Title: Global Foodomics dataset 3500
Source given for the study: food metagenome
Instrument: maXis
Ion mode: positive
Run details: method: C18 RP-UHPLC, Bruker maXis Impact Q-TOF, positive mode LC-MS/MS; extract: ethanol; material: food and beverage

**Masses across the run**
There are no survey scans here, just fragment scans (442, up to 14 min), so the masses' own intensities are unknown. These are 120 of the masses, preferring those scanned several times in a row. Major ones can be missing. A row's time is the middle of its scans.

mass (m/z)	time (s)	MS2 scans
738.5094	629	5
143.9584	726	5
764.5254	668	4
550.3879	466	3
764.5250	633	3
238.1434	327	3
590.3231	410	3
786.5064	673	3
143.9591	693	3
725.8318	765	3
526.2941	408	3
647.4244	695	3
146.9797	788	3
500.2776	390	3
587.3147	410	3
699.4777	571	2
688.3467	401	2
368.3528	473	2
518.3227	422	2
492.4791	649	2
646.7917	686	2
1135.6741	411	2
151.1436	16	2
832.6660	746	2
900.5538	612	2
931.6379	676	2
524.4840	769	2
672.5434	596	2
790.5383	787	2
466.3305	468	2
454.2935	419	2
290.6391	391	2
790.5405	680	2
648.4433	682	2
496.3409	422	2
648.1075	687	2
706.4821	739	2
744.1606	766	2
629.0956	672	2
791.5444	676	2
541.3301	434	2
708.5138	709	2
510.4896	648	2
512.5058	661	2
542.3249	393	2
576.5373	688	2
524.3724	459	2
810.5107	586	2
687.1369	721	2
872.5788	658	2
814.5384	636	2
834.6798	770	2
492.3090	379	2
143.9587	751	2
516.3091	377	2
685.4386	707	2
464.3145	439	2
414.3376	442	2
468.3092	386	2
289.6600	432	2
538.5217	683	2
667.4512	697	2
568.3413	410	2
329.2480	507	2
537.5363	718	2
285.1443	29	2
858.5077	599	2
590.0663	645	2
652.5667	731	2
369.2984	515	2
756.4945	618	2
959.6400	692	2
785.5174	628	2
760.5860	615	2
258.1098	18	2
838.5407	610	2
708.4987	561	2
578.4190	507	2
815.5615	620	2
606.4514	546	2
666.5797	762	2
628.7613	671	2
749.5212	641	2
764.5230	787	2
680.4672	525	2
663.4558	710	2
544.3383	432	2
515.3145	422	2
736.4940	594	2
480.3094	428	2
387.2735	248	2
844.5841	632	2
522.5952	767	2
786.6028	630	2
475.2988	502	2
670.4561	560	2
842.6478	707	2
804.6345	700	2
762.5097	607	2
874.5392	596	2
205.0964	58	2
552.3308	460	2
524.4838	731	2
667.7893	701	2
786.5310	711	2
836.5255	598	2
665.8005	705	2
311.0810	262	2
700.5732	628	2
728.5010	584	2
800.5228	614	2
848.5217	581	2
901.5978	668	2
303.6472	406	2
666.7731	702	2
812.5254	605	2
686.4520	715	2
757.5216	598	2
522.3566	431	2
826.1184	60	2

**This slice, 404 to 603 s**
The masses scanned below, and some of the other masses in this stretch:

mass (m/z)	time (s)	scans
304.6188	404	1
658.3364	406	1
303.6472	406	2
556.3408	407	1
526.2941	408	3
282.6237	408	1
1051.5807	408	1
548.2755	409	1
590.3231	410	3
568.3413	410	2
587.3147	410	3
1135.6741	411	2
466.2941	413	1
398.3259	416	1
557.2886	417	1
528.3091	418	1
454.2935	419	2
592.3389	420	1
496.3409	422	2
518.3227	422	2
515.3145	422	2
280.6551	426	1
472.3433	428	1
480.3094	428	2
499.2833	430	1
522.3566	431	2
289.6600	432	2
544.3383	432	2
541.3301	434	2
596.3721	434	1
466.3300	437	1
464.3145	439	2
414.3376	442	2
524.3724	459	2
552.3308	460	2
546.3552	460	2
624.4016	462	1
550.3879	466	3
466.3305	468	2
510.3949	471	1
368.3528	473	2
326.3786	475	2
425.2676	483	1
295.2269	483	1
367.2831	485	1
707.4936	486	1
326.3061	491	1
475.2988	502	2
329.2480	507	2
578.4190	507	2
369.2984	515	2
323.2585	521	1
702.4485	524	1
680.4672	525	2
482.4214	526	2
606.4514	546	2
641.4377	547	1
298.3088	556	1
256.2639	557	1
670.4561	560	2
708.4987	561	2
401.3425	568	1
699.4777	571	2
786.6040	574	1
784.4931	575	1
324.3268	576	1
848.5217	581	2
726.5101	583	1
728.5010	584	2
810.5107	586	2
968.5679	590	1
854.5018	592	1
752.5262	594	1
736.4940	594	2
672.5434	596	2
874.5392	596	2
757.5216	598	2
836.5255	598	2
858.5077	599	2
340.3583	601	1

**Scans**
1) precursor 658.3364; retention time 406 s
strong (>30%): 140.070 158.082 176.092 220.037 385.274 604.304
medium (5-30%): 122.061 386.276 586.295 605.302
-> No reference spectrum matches. Formula: undetermined. Mass differences fit 3 H2O to 604.304. Low-mass fragments fit 158.082 C7H12NO3+.

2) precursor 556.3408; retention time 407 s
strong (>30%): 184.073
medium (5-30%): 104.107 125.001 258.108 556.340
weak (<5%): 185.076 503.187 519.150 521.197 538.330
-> Fragments are those of a lysophosphatidylcholine. Mass fits LPC 21:5, C29H50NO7P, as [M+H]+.
Peak formulas, by exact mass:
  104.107 = C5H14NO+
  125.001 = C2H6O4P+
  538.330 = C29H49NO6P+ (H2O lost)
  556.340 = precursor

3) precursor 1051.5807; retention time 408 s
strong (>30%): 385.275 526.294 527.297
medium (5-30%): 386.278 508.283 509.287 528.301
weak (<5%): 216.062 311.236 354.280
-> Tentative composition C54H89N2O14P2+. Some main peaks are unassigned, so the spectrum may be mixed.

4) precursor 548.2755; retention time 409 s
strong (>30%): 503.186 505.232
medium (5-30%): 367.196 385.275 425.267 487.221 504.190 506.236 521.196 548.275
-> Composition C27H44NNaO7P+; not identified further.

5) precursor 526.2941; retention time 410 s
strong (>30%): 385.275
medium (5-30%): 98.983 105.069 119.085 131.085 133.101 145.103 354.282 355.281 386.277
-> Lipid: LPE 22:6 (C27H44NO7P, [M+H]+). The chain is known only by its carbons and double bonds.
Peak formulas, by exact mass:
  98.983 = H4O4P+
  119.085 = C9H11+
  131.085 = C10H11+
  133.101 = C10H13+
  385.275 = C25H37O3+ (C2H8NO4P lost)

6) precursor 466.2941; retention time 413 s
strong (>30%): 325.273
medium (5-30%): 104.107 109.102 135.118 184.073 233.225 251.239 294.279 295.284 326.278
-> Composition C22H45NO7P+; not identified further. Likely class: Glycerophospholipids.
Peak formulas, by exact mass:
  104.107 = C5H14NO+
  109.102 = C8H13+
  233.225 = C17H29+
  294.279 = C19H36NO+ (C3H9O6P lost)
  325.273 = C20H37O3+ (C2H8NO4P lost)

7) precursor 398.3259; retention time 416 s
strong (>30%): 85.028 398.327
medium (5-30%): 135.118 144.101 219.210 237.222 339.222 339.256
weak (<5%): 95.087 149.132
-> acylcarnitine; CAR 16:1; C23H43NO4; [M+H]+. The chain is known only by its carbons and double bonds.
Peak formulas, by exact mass:
  85.028 = C4H5O2+
  135.118 = C10H15+
  144.101 = C7H14NO2+
  149.132 = C11H17+
  219.210 = C16H27+ (C7H17NO4 lost)
  237.222 = C16H29O+ (C7H15NO3 lost)
  398.327 = precursor

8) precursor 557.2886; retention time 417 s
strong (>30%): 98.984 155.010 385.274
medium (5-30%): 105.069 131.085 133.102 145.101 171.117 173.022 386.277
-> A weak lead: LPG 22:6, C28H45O9P, [M+H]+.
Peak formulas, by exact mass:
  98.984 = H4O4P+
  105.069 = C8H9+
  131.085 = C10H11+
  133.102 = C10H13+
  145.101 = C11H13+
  155.010 = C3H8O5P+
  171.117 = C13H15+
  173.022 = C3H10O6P+
  385.274 = C25H37O3+ (C3H9O6P lost)

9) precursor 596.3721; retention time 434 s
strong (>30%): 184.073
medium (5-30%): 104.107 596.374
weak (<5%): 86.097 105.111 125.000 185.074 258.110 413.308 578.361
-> lysophosphatidylcholine; LPC 24:6; C32H54NO7P; [M+H]+. Double-bond position and branching are not determined.
Peak formulas, by exact mass:
  104.107 = C5H14NO+
  125.000 = C2H6O4P+
  578.361 = C32H53NO6P+ (H2O lost)
  596.374 = precursor

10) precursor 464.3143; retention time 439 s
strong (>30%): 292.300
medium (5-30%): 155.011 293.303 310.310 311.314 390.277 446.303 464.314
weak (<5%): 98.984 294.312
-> Ion C23H47NO6P+, likely [M+H]+ of C23H46NO6P; structure open. Likely class: Glycerophospholipids.
Peak formulas, by exact mass:
  155.011 = C3H8O5P+
  292.300 = C20H38N+ (C3H9O6P lost)
  310.310 = C20H40NO+ (C3H7O5P lost)
  390.277 = C20H41NO4P+ (C3H6O2 lost)
  446.303 = C23H45NO5P+ (H2O lost)
  464.314 = precursor
Ranked candidates for C23H46NO6P [M+H]+:
  CCCCCC=CCC=CCCCCCCCCNCCOP(=O)(O)OCC(O)CO (in silico) 14%
  not listed 86%

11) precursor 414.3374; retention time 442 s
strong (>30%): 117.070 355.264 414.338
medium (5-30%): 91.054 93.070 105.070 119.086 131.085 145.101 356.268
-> Likely the lipid FA 22:6 ester of choline (C27H44NO2, [M]+).
Peak formulas, by exact mass:
  91.054 = C7H7+
  93.070 = C7H9+
  105.070 = C8H9+
  117.070 = C9H9+
  119.086 = C9H11+
  131.085 = C10H11+
  145.101 = C11H13+
  355.264 = C24H35O2+ (C3H9N lost)
  414.338 = precursor

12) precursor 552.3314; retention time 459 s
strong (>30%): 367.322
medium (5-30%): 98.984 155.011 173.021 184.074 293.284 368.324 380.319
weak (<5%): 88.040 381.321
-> A weak lead: LPS 20:1, C26H50NO9P, [M+H]+.
Peak formulas, by exact mass:
  88.040 = C3H6NO2+
  98.984 = H4O4P+
  155.011 = C3H8O5P+
  173.021 = C3H10O6P+
  293.284 = C20H37O+
  367.322 = C23H43O3+ (C3H8NO6P lost)

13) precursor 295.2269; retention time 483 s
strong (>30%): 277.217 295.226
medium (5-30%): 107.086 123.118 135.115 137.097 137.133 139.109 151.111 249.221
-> Composition C18H31O3+; not identified further.
Peak formulas, by exact mass:
  107.086 = C8H11+ (C10H20O3 lost)
  137.133 = C10H17+ (C8H14O3 lost)
  151.111 = C10H15O+ (C8H16O2 lost)
  249.221 = C17H29O+ (CH2O2 lost)
  277.217 = C18H29O2+ (H2O lost)
  295.226 = precursor

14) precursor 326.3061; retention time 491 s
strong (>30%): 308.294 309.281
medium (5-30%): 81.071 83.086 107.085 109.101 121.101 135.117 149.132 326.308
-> A weak lead: NAE 18:1, C20H39NO2, [M+H]+.
Peak formulas, by exact mass:
  83.086 = C6H11+
  107.085 = C8H11+
  109.101 = C8H13+
  121.101 = C9H13+
  135.117 = C10H15+
  149.132 = C11H17+
  308.294 = C20H38NO+ (H2O lost)
  326.308 = precursor

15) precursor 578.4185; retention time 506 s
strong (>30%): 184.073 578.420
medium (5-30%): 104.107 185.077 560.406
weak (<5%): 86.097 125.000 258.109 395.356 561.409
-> Level 3: LPC 22:1 | C30H60NO7P | [M+H]+. Double-bond position and branching are not determined.
Peak formulas, by exact mass:
  104.107 = C5H14NO+
  125.000 = C2H6O4P+
  560.406 = C30H59NO6P+ (H2O lost)
  578.420 = precursor

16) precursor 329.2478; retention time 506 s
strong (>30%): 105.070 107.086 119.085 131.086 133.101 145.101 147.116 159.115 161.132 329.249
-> Composition C22H33O2+; not identified further.
Peak formulas, by exact mass:
  105.070 = C8H9+
  107.086 = C8H11+
  119.085 = C9H11+
  131.086 = C10H11+ (C12H22O2 lost)
  133.101 = C10H13+ (C12H20O2 lost)
  145.101 = C11H13+ (C11H20O2 lost)
  147.116 = C11H15+ (C11H18O2 lost)
  161.132 = C12H17+ (C10H16O2 lost)
  329.249 = precursor

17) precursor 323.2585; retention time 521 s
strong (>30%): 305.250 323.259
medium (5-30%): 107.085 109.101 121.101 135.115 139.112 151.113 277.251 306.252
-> Ion C20H35O3+, likely [M+H]+ of C20H34O3; structure open.
Peak formulas, by exact mass:
  107.085 = C8H11+
  109.101 = C8H13+
  121.101 = C9H13+
  139.112 = C9H15O+ (C11H20O2 lost)
  151.113 = C10H15O+ (C10H20O2 lost)
  277.251 = C19H33O+ (CH2O2 lost)
  323.259 = precursor
Ranked candidates for C20H34O3 [M+H]+:
  CCCc1oc(CCCCCCCCCCC(=O)O)c(C)c1C 47%
  CC1=C(CCC(C)CCCC(C)CC(=O)O)C(C)(C)CCC1=O 4%
  not listed 49%

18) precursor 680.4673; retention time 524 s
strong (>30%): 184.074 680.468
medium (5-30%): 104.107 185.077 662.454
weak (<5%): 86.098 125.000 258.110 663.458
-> ether phosphatidylcholine; PC O-30:6; C38H66NO7P; [M+H]+.
Peak formulas, by exact mass:
  104.107 = C5H14NO+
  662.454 = C38H65NO6P+ (H2O lost)
  680.468 = precursor

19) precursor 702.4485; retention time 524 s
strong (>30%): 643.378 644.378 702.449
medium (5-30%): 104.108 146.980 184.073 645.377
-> Comes out with scan 18, and together they fit one molecule, C38H66NO7P, as [M+H]+ there and [M+Na]+ here. The ion is then C38H66NNaO7P+.

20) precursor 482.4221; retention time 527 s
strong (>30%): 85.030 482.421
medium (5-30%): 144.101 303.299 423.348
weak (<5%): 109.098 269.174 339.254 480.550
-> CAR 22:1, C29H55NO4, [M+H]+; acylcarnitine by its class-specific fragments.
Peak formulas, by exact mass:
  144.101 = C7H14NO2+
  269.174 = C15H25O4+
  339.254 = C20H35O4+ (C9H21N lost)
  423.348 = C26H47O4+ (C3H9N lost)
  482.421 = precursor

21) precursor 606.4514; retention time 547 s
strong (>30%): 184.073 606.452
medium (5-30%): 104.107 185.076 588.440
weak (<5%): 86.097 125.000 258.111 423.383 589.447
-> Level 3: LPC 24:1 | C32H64NO7P | [M+H]+. The chain is known only by its carbons and double bonds.
Peak formulas, by exact mass:
  104.107 = C5H14NO+
  588.440 = C32H63NO6P+ (H2O lost)
  606.452 = precursor

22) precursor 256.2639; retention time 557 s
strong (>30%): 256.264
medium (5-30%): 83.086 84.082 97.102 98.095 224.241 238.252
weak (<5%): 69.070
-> Ion C16H34NO+, likely [M+H]+ of C16H33NO; structure open.
Peak formulas, by exact mass:
  69.070 = C5H9+ (C11H25NO lost)
  83.086 = C6H11+ (C10H23NO lost)
  97.102 = C7H13+ (C9H21NO lost)
  238.252 = C16H32N+ (H2O lost)
  256.264 = precursor

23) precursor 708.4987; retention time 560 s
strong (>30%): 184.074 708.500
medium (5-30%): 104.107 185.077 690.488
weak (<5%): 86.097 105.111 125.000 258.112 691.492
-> Level 3: PC O-32:6 | C40H70NO7P | [M+H]+.
Peak formulas, by exact mass:
  86.097 = C5H12N+
  104.107 = C5H14NO+
  258.112 = C15H16NO3+
  690.488 = C40H69NO6P+ (H2O lost)
  708.500 = precursor

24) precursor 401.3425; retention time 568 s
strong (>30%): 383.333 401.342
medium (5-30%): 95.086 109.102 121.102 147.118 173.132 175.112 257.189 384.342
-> Ion C27H45O2+, likely [M+H]+ of C27H44O2; structure open. Likely class: Steroids and steroid derivatives.
Peak formulas, by exact mass:
  95.086 = C7H11+
  109.102 = C8H13+
  121.102 = C9H13+
  173.132 = C13H17+
  175.112 = C12H15O+
  257.189 = C18H25O+ (C9H20O lost)
  383.333 = C27H43O+ (H2O lost)
  401.342 = precursor
Ranked candidates for C27H44O2 [M+H]+:
  alfacalcidol, C=C1C(=CC=C2CCCC3(C)C2CCC3C(C)CCCC(C)C)CC(O)CC1O 27%
  7-Oxocholesterol, CC(C)CCCC(C)C1CCC2C3C(=O)C=C4CC(O)CCC4(C)C3CCC12C 6%
  3beta-hydroxy-5-cholesten-26-al, CC(C=O)CCCC(C)C1CCC2C3CC=C4CC(O)CCC4(C)C3CCC12C 6%
  CC(C)CCCC(C)C1CCC2C3CC=C4CC(O)CC(=O)C4(C)C3CCC12C 4%
  25-epoxycholesterol, CC(CCC1OC1(C)C)C1CCC2C3CC=C4CC(O)CCC4(C)C3CCC12C 3%
  not listed 54%

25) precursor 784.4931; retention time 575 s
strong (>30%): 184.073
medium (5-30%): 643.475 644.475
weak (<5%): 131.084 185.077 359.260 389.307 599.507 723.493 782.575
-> Tentative composition C45H71NO8P+. Likely class: Glycerophospholipids.
Peak formulas, by exact mass:
  359.260 = C23H35O3+
  643.475 = C43H63O4+ (C2H8NO4P lost)

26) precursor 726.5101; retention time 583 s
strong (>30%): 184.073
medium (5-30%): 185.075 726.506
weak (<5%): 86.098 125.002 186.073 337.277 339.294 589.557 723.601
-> phosphatidylcholine; PC 32:4; C40H72NO8P; [M+H]+. Sum composition; the individual chains are not resolved.

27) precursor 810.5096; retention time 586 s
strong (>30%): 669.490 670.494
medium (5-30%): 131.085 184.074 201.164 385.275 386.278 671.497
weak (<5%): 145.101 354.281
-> Composition C47H73NO8P+; not identified further. Likely class: Glycerophospholipids.
Peak formulas, by exact mass:
  131.085 = C10H11+
  201.164 = C15H21+
  354.281 = C24H36NO+
  385.275 = C25H37O3+
  669.490 = C45H65O4+ (C2H8NO4P lost)
  670.494 = C41H69NO4P+ (C6H4O4 lost)

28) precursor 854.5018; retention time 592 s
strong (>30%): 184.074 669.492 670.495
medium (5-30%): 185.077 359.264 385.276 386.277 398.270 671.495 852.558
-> Fragments are those of a phosphatidylserine. Mass fits PS 42:11, C48H72NO10P, as [M+H]+.
Peak formulas, by exact mass:
  398.270 = C25H36NO3+
  670.495 = C41H69NO4P+ (C7H4O6 lost)

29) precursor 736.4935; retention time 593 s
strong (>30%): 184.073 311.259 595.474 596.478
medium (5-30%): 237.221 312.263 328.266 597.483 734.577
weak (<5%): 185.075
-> Composition C41H71NO8P+; not identified further. Likely class: Glycerophospholipids.
Peak formulas, by exact mass:
  237.221 = C16H29O+
  311.259 = C19H35O3+
  595.474 = C39H63O4+ (C2H8NO4P lost)

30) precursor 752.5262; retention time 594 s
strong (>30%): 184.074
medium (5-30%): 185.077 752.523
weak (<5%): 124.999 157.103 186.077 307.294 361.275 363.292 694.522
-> Lipid: PC 34:5 (C42H74NO8P, [M+H]+). Sum composition; the individual chains are not resolved.

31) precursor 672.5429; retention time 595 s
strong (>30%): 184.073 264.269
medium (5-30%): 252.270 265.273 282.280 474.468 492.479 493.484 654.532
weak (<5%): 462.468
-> hexosylceramide; HexCer 18:1;O2/14:0; C38H73NO8; [M+H]+. Double-bond positions are not determined.
Peak formulas, by exact mass:
  252.270 = C17H34N+
  264.269 = C18H34N+
  282.280 = C18H36NO+
  474.468 = C32H60NO+ (C6H14O7 lost)
  492.479 = C32H62NO2+ (C6H12O6 lost)
  654.532 = C38H72NO7+ (H2O lost)

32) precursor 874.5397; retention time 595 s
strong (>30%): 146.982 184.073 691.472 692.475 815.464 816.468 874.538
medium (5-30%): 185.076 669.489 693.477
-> Composition C50H78NNaO8P+; not identified further. Likely class: Glycerophospholipids.
Peak formulas, by exact mass:
  146.982 = C2H5NaO4P+
  815.464 = C47H69NaO8P+ (C3H9N lost)
  816.468 = C47H70NaO8P+•
  874.538 = precursor

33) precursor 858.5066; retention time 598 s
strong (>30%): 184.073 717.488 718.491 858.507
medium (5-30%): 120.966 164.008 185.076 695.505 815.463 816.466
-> Tentative composition C49H74NNaO8P+. Likely class: Glycerophospholipids. Another ion of the same compound would help confirm this.
Peak formulas, by exact mass:
  164.008 = C2H8NNaO4P+
  815.463 = C47H69NaO8P+ (C2H5N lost)
  816.466 = C47H70NaO8P+•
  858.507 = precursor

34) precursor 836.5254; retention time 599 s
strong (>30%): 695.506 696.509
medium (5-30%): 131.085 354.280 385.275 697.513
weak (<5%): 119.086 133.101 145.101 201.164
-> phosphatidylethanolamine; PE 44:12; C49H74NO8P; [M+H]+. Only the total of carbons and double bonds is known.
Peak formulas, by exact mass:
  119.086 = C9H11+
  131.085 = C10H11+
  145.101 = C11H13+
  354.280 = C24H36NO+
  385.275 = C25H37O3+
  695.506 = C47H67O4+ (C2H8NO4P lost)
  696.509 = C43H71NO4P+ (C6H4O4 lost)

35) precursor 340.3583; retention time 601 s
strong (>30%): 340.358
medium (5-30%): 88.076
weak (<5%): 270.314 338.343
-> Ion C22H46NO+, likely [M+H]+ of C22H45NO; structure open.
Peak formulas, by exact mass:
  88.076 = C4H10NO+
  340.358 = precursor
Ranked candidates for C22H45NO [M+H]+:
  N-octadecylbutanamide, CCCCCCCCCCCCCCCCCCNC(=O)CCC 11%
  4-octadecylmorpholine, CCCCCCCCCCCCCCCCCCN1CCOCC1 6%
  2-methyl-N-octadecylpropanamide, CCCCCCCCCCCCCCCCCCNC(=O)C(C)C 3%
  not listed 80%

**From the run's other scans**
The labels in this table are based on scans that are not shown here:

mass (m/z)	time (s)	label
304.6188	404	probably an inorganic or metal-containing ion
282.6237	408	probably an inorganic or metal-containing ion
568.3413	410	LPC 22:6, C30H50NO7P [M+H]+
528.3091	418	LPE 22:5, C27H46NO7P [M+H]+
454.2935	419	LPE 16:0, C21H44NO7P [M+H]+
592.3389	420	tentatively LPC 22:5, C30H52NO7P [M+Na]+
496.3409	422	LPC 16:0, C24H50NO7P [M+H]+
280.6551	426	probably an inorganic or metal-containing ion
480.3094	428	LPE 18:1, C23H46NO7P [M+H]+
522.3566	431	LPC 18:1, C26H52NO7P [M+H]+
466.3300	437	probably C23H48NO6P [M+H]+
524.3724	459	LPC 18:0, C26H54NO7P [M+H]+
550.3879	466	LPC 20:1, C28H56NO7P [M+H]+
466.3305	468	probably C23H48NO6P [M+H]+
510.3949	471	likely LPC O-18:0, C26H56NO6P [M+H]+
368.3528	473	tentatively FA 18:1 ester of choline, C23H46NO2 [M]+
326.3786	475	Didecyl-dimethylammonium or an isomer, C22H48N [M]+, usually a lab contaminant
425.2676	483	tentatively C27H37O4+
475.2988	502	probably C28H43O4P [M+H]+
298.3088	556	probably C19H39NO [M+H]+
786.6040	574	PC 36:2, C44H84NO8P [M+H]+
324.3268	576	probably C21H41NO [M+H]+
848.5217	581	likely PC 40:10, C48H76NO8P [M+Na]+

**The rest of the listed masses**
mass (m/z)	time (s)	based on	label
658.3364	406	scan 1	unassigned
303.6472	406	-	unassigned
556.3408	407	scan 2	LPC 21:5, C29H50NO7P [M+H]+
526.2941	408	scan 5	LPE 22:6, C27H44NO7P [M+H]+
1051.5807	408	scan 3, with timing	probably [2M+H]+ of the molecule that gives 526.2941 (LPE 22:6)
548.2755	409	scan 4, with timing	probably [M+Na]+ of the molecule that gives 526.2941 (LPE 22:6)
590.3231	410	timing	probably [M+Na]+ of the molecule that gives 568.3413 (LPC 22:6)
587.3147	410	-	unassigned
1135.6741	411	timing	probably [2M+H]+ of the molecule that gives 568.3413 (LPC 22:6)
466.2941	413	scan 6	C22H45NO7P+
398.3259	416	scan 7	CAR 16:1, C23H43NO4 [M+H]+
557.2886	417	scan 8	tentatively LPG 22:6, C28H45O9P [M+H]+
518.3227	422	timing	probably [M+Na]+ of the molecule that gives 496.3409 (LPC 16:0)
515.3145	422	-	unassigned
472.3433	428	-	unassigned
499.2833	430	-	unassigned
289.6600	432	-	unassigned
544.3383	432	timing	probably [M+Na]+ of the molecule that gives 522.3566 (LPC 18:1)
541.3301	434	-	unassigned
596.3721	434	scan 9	LPC 24:6, C32H54NO7P [M+H]+
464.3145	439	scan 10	probably C23H46NO6P [M+H]+
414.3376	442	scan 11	likely FA 22:6 ester of choline, C27H44NO2 [M]+
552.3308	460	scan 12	tentatively LPS 20:1, C26H50NO9P [M+H]+
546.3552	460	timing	probably [M+Na]+ of the molecule that gives 524.3724 (LPC 18:0)
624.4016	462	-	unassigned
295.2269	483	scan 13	C18H31O3+
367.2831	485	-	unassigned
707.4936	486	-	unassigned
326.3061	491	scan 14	tentatively NAE 18:1, C20H39NO2 [M+H]+
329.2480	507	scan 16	C22H33O2+
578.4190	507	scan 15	LPC 22:1, C30H60NO7P [M+H]+
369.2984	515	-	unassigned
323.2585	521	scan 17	probably C20H34O3 [M+H]+
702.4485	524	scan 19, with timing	probably [M+Na]+ of the molecule that gives 680.4672 (PC O-30:6)
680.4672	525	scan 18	PC O-30:6, C38H66NO7P [M+H]+
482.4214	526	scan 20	CAR 22:1, C29H55NO4 [M+H]+
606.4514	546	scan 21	LPC 24:1, C32H64NO7P [M+H]+
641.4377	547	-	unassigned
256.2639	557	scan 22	probably C16H33NO [M+H]+
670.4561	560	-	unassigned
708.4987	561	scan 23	PC O-32:6, C40H70NO7P [M+H]+
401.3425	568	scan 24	probably C27H44O2 [M+H]+
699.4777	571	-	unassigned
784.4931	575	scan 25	tentatively C45H71NO8P+
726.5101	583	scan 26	PC 32:4, C40H72NO8P [M+H]+
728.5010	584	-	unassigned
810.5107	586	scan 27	C47H73NO8P+
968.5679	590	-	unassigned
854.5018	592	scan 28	PS 42:11, C48H72NO10P [M+H]+
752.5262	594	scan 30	PC 34:5, C42H74NO8P [M+H]+
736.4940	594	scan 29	C41H71NO8P+
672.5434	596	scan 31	HexCer 18:1;O2/14:0, C38H73NO8 [M+H]+
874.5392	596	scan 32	C50H78NNaO8P+
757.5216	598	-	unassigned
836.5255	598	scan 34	PE 44:12, C49H74NO8P [M+H]+
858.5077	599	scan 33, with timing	probably [M+Na]+ of the molecule that gives 836.5255 (PE 44:12)
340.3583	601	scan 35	probably C22H45NO [M+H]+

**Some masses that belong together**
- At 408 s, 3 masses probably come from one molecule, LPE 22:6 (C27H44NO7P): 526.2941 [M+H]+, 548.2755 [M+Na]+ and 1051.5807 [2M+H]+.
- At 410 s, 3 masses probably come from one molecule, LPC 22:6 (C30H50NO7P): 568.3413 [M+H]+, 590.3231 [M+Na]+ and 1135.6741 [2M+H]+.
- At 422 s, 2 masses probably come from one molecule, LPC 16:0 (C24H50NO7P): 496.3409 [M+H]+ and 518.3227 [M+Na]+.
- At 431 s, 2 masses probably come from one molecule, LPC 18:1 (C26H52NO7P): 522.3566 [M+H]+ and 544.3383 [M+Na]+.
- At 459 s, 2 masses probably come from one molecule, LPC 18:0 (C26H54NO7P): 524.3724 [M+H]+ and 546.3552 [M+Na]+.
- At 525 s, 2 masses probably come from one molecule, PC O-30:6 (C38H66NO7P): 680.4672 [M+H]+ and 702.4485 [M+Na]+.
- At 598 s, 2 masses probably come from one molecule, PE 44:12 (C49H74NO8P): 836.5255 [M+H]+ and 858.5077 [M+Na]+.